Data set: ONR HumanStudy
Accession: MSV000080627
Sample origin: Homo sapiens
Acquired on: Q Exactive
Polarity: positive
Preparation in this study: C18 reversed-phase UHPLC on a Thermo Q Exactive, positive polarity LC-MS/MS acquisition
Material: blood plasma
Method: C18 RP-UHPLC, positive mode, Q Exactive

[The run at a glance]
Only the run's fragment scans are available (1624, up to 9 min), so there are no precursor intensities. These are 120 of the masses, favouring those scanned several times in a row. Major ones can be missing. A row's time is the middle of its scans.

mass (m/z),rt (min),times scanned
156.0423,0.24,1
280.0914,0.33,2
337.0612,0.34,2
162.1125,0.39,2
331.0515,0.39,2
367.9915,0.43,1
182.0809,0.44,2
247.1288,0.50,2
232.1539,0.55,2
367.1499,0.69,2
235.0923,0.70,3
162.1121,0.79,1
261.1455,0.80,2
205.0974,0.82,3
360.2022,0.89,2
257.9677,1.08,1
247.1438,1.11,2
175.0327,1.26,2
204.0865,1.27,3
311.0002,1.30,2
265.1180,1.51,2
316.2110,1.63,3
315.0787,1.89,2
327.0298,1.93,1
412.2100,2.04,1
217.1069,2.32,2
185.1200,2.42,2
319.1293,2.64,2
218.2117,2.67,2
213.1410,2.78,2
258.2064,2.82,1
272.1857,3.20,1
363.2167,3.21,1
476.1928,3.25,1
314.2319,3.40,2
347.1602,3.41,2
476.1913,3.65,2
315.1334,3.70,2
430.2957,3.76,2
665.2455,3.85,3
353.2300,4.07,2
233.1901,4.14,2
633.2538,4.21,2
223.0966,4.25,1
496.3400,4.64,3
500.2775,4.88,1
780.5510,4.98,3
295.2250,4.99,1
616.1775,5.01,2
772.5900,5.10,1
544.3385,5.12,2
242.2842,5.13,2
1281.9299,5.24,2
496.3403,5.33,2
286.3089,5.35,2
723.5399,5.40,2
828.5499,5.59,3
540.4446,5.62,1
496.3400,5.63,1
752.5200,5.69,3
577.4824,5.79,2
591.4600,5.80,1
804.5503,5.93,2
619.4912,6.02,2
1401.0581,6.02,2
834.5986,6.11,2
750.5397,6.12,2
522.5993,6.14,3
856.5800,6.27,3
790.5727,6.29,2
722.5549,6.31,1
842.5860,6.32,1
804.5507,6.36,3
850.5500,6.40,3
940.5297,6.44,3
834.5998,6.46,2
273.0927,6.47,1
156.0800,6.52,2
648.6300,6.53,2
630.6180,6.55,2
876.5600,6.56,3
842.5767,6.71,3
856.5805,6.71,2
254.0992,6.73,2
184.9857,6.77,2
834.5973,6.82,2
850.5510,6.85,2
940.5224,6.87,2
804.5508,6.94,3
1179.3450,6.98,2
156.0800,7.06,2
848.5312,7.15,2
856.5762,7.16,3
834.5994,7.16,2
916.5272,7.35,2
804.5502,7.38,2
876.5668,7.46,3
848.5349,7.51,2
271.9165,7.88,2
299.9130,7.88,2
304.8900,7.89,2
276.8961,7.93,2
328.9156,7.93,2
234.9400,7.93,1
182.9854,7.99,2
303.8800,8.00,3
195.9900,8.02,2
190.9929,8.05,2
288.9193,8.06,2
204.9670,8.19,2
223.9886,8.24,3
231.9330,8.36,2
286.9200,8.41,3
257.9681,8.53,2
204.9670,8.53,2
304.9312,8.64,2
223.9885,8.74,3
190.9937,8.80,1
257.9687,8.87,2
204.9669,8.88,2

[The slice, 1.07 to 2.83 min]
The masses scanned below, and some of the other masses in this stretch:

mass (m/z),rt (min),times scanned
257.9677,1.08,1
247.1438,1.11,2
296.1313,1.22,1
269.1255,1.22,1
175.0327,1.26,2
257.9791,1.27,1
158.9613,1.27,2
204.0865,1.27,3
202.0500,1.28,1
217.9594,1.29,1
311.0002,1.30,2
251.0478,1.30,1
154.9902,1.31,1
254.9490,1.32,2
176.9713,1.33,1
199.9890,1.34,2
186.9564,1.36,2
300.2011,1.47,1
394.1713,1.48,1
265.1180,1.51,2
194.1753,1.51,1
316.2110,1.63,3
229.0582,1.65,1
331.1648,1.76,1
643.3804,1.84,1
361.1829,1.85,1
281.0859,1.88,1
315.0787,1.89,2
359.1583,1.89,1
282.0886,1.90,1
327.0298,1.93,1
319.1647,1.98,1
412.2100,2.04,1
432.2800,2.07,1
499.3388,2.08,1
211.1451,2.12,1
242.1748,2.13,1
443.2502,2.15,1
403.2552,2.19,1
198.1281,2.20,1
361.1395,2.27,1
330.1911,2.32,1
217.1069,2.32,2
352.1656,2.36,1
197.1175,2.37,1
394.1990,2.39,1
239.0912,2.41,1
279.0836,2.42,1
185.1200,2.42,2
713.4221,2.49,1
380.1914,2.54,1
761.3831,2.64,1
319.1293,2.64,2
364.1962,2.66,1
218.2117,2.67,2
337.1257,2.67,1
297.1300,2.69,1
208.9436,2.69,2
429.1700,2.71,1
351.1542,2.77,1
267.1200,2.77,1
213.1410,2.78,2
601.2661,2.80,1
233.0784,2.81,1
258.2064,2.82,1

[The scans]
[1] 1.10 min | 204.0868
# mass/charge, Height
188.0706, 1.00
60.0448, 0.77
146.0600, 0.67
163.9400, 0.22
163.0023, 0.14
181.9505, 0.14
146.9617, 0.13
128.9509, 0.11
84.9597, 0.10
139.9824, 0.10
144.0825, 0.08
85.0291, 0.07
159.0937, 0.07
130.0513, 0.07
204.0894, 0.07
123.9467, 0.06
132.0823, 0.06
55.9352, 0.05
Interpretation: Tentative composition C8H14NO5+. This spectrum alone may not be enough to confirm it. Much of the strong signal is not assigned to this ion.

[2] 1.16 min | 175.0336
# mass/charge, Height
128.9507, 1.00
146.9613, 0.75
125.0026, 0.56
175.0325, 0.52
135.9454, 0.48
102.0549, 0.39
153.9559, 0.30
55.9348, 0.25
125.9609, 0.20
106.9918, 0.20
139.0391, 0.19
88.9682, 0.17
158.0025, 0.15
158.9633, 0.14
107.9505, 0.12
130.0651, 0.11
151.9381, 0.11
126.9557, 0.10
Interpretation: No confident match or formula.

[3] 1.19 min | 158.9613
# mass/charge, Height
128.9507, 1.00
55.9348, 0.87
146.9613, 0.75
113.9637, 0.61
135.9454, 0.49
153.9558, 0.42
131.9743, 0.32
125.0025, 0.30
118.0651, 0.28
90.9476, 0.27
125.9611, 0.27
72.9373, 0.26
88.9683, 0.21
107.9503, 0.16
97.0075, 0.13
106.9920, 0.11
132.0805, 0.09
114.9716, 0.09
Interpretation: Reads as salt cluster ion.

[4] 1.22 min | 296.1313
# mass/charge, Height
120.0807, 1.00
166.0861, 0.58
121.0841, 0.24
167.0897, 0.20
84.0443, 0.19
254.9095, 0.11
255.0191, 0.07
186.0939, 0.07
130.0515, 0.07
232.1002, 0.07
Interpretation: Ranked ion formulas (unconfirmed): C15H22NO3S+, score 0.67. If right, neutral C15H21NO3S, [M+H]+. If C15H22NO3S+: assigned ions: 232.1002 C10H18NO3S+, 186.0939 C9H16NOS+, 166.0861 C9H12NO2+, 120.0807 C8H10N+, 84.0443 C4H6NO+.

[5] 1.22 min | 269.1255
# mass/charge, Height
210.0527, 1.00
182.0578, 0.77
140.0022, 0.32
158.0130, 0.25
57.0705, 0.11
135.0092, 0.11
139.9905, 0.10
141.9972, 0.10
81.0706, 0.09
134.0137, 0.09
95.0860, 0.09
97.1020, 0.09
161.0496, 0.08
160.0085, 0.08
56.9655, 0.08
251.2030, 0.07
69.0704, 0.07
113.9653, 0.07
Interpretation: Likely Hypaphorine, C[N+](C)(C)C(Cc1c[nH]c2ccccc12)C(=O)O (C14H18N2O2, [M+Na]+). This scan alone may not settle the call.
Chance of each structure: Hypaphorine, C[N+](C)(C)C(Cc1c[nH]c2ccccc12)C(=O)O as [M+Na]+: 0.74; 3-(1H-indol-3-yl)-2-(propylamino)propanoic acid, CCCNC(Cc1c[nH]c2ccccc12)C(=O)O as [M+Na]+: 0.05; not listed: 0.21
Peaks: 57.0705 C4H9+; 69.0704 C5H9+; 81.0706 C6H9+; 95.0860 C7H11+; 97.1020 C7H13+; 182.0578 C10H9NNaO+ loss of C4H9NO; 210.0527 C11H9NNaO2+ loss of C3H9N

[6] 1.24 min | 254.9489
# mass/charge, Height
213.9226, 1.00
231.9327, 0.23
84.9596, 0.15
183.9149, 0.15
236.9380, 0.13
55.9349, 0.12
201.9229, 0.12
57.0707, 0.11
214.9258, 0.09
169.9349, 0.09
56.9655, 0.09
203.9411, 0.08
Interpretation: Reads as inorganic or metal-containing ion.

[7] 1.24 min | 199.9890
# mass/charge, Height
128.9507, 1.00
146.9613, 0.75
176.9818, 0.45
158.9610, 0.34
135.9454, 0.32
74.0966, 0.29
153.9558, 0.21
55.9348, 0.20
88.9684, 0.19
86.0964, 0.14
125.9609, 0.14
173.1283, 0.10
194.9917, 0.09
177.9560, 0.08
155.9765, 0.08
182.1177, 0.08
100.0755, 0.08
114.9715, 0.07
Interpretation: Reads as inorganic or metal-containing ion.

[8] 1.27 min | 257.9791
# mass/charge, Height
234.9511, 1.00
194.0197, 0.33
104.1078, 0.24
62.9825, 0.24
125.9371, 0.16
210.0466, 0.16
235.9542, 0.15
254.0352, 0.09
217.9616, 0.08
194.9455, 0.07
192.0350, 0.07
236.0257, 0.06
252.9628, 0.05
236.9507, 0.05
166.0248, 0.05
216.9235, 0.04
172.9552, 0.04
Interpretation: Mass differences fit C5H8O4 to 125.9371.

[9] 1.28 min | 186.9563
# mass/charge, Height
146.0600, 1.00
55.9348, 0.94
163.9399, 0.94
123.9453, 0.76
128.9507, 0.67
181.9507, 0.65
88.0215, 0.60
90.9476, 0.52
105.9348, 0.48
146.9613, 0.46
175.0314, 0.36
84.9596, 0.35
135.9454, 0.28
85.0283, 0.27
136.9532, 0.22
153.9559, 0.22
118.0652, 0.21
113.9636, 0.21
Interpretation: Reads as inorganic or metal-containing ion.

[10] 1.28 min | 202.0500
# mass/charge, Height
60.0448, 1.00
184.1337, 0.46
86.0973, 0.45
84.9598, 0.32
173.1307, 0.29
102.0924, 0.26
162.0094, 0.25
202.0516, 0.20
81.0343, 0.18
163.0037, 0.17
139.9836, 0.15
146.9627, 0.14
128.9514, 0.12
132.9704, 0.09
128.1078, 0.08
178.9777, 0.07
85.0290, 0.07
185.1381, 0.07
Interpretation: Small ions: 85.0290 C4H5O2+, 81.0343 C5H5O+, 60.0448 C2H6NO+.

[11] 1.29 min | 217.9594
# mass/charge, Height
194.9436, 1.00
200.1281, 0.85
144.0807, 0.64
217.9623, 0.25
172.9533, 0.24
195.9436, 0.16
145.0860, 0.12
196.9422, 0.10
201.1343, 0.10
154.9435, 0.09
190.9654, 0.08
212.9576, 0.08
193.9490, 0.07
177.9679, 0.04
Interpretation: Reads as inorganic or metal-containing ion.

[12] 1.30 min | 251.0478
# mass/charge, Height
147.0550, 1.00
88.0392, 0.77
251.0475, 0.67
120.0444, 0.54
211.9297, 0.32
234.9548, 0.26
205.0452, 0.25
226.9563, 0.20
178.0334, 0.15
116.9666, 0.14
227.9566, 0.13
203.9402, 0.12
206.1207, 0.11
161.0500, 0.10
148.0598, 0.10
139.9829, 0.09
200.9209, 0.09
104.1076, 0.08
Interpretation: Tentative composition C11H11N2O3S+.
Chance of each structure for C11H10N2O3S [M+H]+: O=C(O)C1CSC(c2nc3ccccc3o2)N1 (in silico): 0.09; O=C(O)C1CSC2Nc3ccccc3C(=O)N21 (in silico): 0.05; not listed: 0.86
Peaks: 88.0392 C3H6NO2+; 120.0444 C7H6NO+; 147.0550 C8H7N2O+; 251.0475 C11H11N2O3S+ precursor

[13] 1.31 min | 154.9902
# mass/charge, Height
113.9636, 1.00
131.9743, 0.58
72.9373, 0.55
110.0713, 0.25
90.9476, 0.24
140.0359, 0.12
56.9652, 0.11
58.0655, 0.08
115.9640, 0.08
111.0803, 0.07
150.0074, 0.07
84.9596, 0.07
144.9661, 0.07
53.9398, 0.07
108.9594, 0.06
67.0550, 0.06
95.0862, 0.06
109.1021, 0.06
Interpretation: Likely iron adduct ion: FeC4H7N2O+.

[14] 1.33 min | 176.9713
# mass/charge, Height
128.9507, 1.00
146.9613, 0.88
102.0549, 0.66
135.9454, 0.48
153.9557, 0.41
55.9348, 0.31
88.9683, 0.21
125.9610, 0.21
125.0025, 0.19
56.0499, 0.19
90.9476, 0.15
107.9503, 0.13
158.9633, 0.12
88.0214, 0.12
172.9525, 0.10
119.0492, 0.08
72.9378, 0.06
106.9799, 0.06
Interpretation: Reads as inorganic or metal-containing ion.

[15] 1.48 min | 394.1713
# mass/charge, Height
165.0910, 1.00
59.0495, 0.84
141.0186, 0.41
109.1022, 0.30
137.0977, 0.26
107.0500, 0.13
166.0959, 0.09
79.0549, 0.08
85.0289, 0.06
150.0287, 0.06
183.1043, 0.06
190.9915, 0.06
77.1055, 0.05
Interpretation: Likely formula C16H24O10 ([M+NH4]+, ion C16H28NO10+).
Peaks: 59.0495 C3H7O+; 79.0549 C6H7+; 85.0289 C4H5O2+; 107.0500 C7H7O+; 141.0186 C6H5O4+; 165.0910 C10H13O2+

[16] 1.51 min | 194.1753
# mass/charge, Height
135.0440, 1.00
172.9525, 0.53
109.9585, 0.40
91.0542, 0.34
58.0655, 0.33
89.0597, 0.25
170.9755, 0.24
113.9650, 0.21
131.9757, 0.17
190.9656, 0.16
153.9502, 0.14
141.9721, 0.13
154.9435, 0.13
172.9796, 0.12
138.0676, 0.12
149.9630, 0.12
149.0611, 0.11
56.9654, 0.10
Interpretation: Unknown.

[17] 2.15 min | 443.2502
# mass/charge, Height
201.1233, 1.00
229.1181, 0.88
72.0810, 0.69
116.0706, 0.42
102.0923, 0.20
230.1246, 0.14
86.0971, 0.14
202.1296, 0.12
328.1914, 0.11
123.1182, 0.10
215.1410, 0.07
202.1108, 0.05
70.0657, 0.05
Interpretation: Likely formula C20H34N4O7 ([M+H]+, ion C20H35N4O7+).
Chance of each structure for C20H34N4O7 [M+H]+: CC(C)CC(NC(=O)C(N)CC(=O)O)C(=O)NC(C(=O)N1CCCC1C(=O)O)C(C)C (in silico): 0.06; CCC(C)C(NC(=O)C(N)CC(=O)O)C(=O)NC(C(=O)N1CCCC1C(=O)O)C(C)C (in silico): 0.04; not listed: 0.90
Peaks: 70.0657 C4H8N+; 72.0810 C4H10N+; 86.0971 C5H12N+; 102.0923 C5H12NO+; 116.0706 C5H10NO2+; 201.1233 C9H17N2O3+; 229.1181 C10H17N2O4+; 328.1914 C18H24N4O2+•

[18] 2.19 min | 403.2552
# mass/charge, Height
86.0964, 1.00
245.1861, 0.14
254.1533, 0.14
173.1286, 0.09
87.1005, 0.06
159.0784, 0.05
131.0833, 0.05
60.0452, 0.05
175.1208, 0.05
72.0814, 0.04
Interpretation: Likely formula C18H34N4O6 ([M+H]+, ion C18H35N4O6+). Likely class: Polypeptides.
Peaks: 60.0452 C2H6NO+; 72.0814 C4H10N+; 86.0964 C5H12N+; 173.1286 C8H17N2O2+; 245.1861 C12H25N2O3+; 254.1533 C17H20NO+

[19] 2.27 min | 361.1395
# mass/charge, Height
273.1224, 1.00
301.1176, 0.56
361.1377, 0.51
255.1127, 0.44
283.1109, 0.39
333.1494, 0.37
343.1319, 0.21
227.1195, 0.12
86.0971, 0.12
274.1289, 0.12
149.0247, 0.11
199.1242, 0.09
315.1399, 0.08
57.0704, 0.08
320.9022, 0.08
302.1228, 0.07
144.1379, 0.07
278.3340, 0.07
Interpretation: Likely formula C18H20N2O6 ([M+H]+, ion C18H21N2O6+).
Chance of each structure for C18H20N2O6 [M+H]+: CC1=C(CCC(=O)O)C(=Cc2[nH]c(C=O)c(C)c2CCC(=O)O)NC1=O (in silico): 0.09; Cc1c(-c2[nH]c(C=O)c(CCC(=O)O)c2C)[nH]c(C=O)c1CCC(=O)O (in silico): 0.03; Cc1c(C=O)[nH]c(-c2[nH]c(C=O)c(C)c2CCC(=O)O)c1CCC(=O)O (in silico): 0.03; not listed: 0.85
Peaks: 57.0704 C4H9+; 86.0971 C5H12N+; 199.1242 C13H15N2+; 255.1127 C15H15N2O2+; 273.1224 C15H17N2O3+ loss of C3H4O3; 301.1176 C16H17N2O4+ loss of C2H4O2; 361.1377 C18H21N2O6+ precursor

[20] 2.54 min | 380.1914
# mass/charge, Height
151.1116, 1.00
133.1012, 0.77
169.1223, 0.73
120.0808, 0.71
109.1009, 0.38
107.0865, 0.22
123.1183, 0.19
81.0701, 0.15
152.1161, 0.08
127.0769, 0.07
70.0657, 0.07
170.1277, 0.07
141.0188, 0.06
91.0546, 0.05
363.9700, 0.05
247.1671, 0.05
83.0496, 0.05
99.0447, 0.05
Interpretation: Composition C16H30NO9+; not identified further.
Peaks: 81.0701 C6H9+; 83.0496 C5H7O+; 91.0546 C7H7+; 99.0447 C5H7O2+; 107.0865 C8H11+; 109.1009 C8H13+; 133.1012 C10H13+; 141.0188 C6H5O4+; 151.1116 C10H15O+; 169.1223 C10H17O2+

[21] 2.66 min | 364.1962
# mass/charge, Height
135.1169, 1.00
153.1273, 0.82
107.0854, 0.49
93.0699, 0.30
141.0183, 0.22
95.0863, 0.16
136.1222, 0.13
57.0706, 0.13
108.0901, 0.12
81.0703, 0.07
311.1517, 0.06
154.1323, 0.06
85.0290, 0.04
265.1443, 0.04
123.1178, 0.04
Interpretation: Likely formula C16H26O8 ([M+NH4]+, ion C16H30NO8+).
Peaks: 57.0706 C4H9+; 81.0703 C6H9+; 85.0290 C4H5O2+; 93.0699 C7H9+; 95.0863 C7H11+; 107.0854 C8H11+; 123.1178 C9H15+; 135.1169 C10H15+; 141.0183 C6H5O4+; 153.1273 C10H17O+; 265.1443 C15H21O4+

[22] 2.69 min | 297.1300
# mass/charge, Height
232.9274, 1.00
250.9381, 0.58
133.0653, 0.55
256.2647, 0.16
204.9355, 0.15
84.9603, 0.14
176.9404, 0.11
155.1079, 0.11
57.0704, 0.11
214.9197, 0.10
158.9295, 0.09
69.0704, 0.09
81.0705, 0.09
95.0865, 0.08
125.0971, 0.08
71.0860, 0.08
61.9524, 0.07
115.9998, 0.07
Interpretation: Small ions: 125.0971 C8H13O+, 95.0865 C7H11+, 81.0705 C6H9+, 71.0860 C5H11+, 69.0704 C5H9+, 57.0704 C4H9+.

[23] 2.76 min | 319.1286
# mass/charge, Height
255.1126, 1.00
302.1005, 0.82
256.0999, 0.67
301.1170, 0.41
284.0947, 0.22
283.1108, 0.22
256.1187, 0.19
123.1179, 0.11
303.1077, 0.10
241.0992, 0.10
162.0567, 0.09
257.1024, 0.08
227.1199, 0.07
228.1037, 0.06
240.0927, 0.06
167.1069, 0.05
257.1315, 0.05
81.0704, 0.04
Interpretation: Tentative composition C16H19N2O5+. This ion alone may not settle the call.
Peaks: 81.0704 C6H9+; 167.1069 C10H15O2+; 255.1126 C15H15N2O2+ loss of CH2O2 + H2O; 301.1170 C16H17N2O4+ loss of H2O; 302.1005 C16H16NO5+ loss of NH3

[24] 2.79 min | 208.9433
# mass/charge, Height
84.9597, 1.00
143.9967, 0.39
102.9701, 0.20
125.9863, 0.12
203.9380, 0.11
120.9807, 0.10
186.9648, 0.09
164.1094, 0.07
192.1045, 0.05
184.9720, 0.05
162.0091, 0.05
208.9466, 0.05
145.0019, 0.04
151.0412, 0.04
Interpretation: Reads as inorganic or metal-containing ion.

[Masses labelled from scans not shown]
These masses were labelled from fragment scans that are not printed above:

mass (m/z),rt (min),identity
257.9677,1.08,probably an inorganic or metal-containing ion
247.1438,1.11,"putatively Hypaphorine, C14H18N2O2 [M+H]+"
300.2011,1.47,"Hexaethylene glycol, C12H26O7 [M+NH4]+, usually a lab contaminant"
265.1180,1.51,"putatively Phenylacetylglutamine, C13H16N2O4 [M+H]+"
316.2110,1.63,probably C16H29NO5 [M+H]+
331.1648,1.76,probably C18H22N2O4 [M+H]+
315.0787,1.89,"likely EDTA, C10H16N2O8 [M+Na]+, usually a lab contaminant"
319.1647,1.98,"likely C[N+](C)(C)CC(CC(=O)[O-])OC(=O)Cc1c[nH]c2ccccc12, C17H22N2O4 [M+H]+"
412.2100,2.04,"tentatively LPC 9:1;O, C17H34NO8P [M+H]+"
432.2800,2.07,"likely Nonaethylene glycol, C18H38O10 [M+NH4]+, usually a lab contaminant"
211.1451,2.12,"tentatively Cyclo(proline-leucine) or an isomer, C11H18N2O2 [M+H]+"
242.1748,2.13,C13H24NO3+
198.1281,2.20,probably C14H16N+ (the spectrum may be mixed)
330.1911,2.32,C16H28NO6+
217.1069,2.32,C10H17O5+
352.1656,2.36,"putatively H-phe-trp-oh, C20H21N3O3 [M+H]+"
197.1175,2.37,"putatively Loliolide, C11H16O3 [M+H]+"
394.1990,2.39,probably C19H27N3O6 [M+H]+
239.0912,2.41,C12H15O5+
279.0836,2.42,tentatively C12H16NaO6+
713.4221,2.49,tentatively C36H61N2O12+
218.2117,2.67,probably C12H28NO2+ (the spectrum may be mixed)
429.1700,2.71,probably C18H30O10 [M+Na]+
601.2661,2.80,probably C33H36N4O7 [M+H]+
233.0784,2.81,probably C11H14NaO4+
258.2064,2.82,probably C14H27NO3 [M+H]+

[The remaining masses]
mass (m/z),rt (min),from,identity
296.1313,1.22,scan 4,no label
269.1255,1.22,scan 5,"likely Hypaphorine, C14H18N2O2 [M+Na]+"
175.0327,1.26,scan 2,no label
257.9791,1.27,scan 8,no label
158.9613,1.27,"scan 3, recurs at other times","probably a salt cluster ion (perhaps background, or a peak's tail)"
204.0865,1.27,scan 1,tentatively C8H14NO5+ (the spectrum may be mixed)
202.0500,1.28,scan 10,no label
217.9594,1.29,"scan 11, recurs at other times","probably an inorganic or metal-containing ion (perhaps background, or a peak's tail)"
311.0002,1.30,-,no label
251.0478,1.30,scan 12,tentatively C11H11N2O3S+
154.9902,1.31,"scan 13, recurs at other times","probably an iron adduct ion (perhaps background, or a peak's tail)"
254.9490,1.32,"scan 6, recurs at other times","probably an inorganic or metal-containing ion (perhaps background, or a peak's tail)"
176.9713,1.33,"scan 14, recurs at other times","probably an inorganic or metal-containing ion (perhaps background, or a peak's tail)"
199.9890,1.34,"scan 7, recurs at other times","probably an inorganic or metal-containing ion (perhaps background, or a peak's tail)"
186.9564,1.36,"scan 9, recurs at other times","probably an inorganic or metal-containing ion (perhaps background, or a peak's tail)"
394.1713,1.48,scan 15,probably C16H24O10 [M+NH4]+
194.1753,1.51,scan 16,no label
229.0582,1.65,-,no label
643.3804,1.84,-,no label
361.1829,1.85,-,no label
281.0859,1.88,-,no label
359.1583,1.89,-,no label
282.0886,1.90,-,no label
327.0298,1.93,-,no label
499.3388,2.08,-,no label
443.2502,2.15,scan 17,probably C20H34N4O7 [M+H]+
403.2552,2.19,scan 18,probably C18H34N4O6 [M+H]+
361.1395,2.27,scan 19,probably C18H20N2O6 [M+H]+
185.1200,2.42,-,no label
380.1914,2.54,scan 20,C16H30NO9+
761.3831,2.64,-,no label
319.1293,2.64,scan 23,tentatively C16H19N2O5+
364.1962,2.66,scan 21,probably C16H26O8 [M+NH4]+
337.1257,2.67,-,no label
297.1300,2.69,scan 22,no label
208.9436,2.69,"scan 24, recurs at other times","probably an inorganic or metal-containing ion (perhaps background, or a peak's tail)"
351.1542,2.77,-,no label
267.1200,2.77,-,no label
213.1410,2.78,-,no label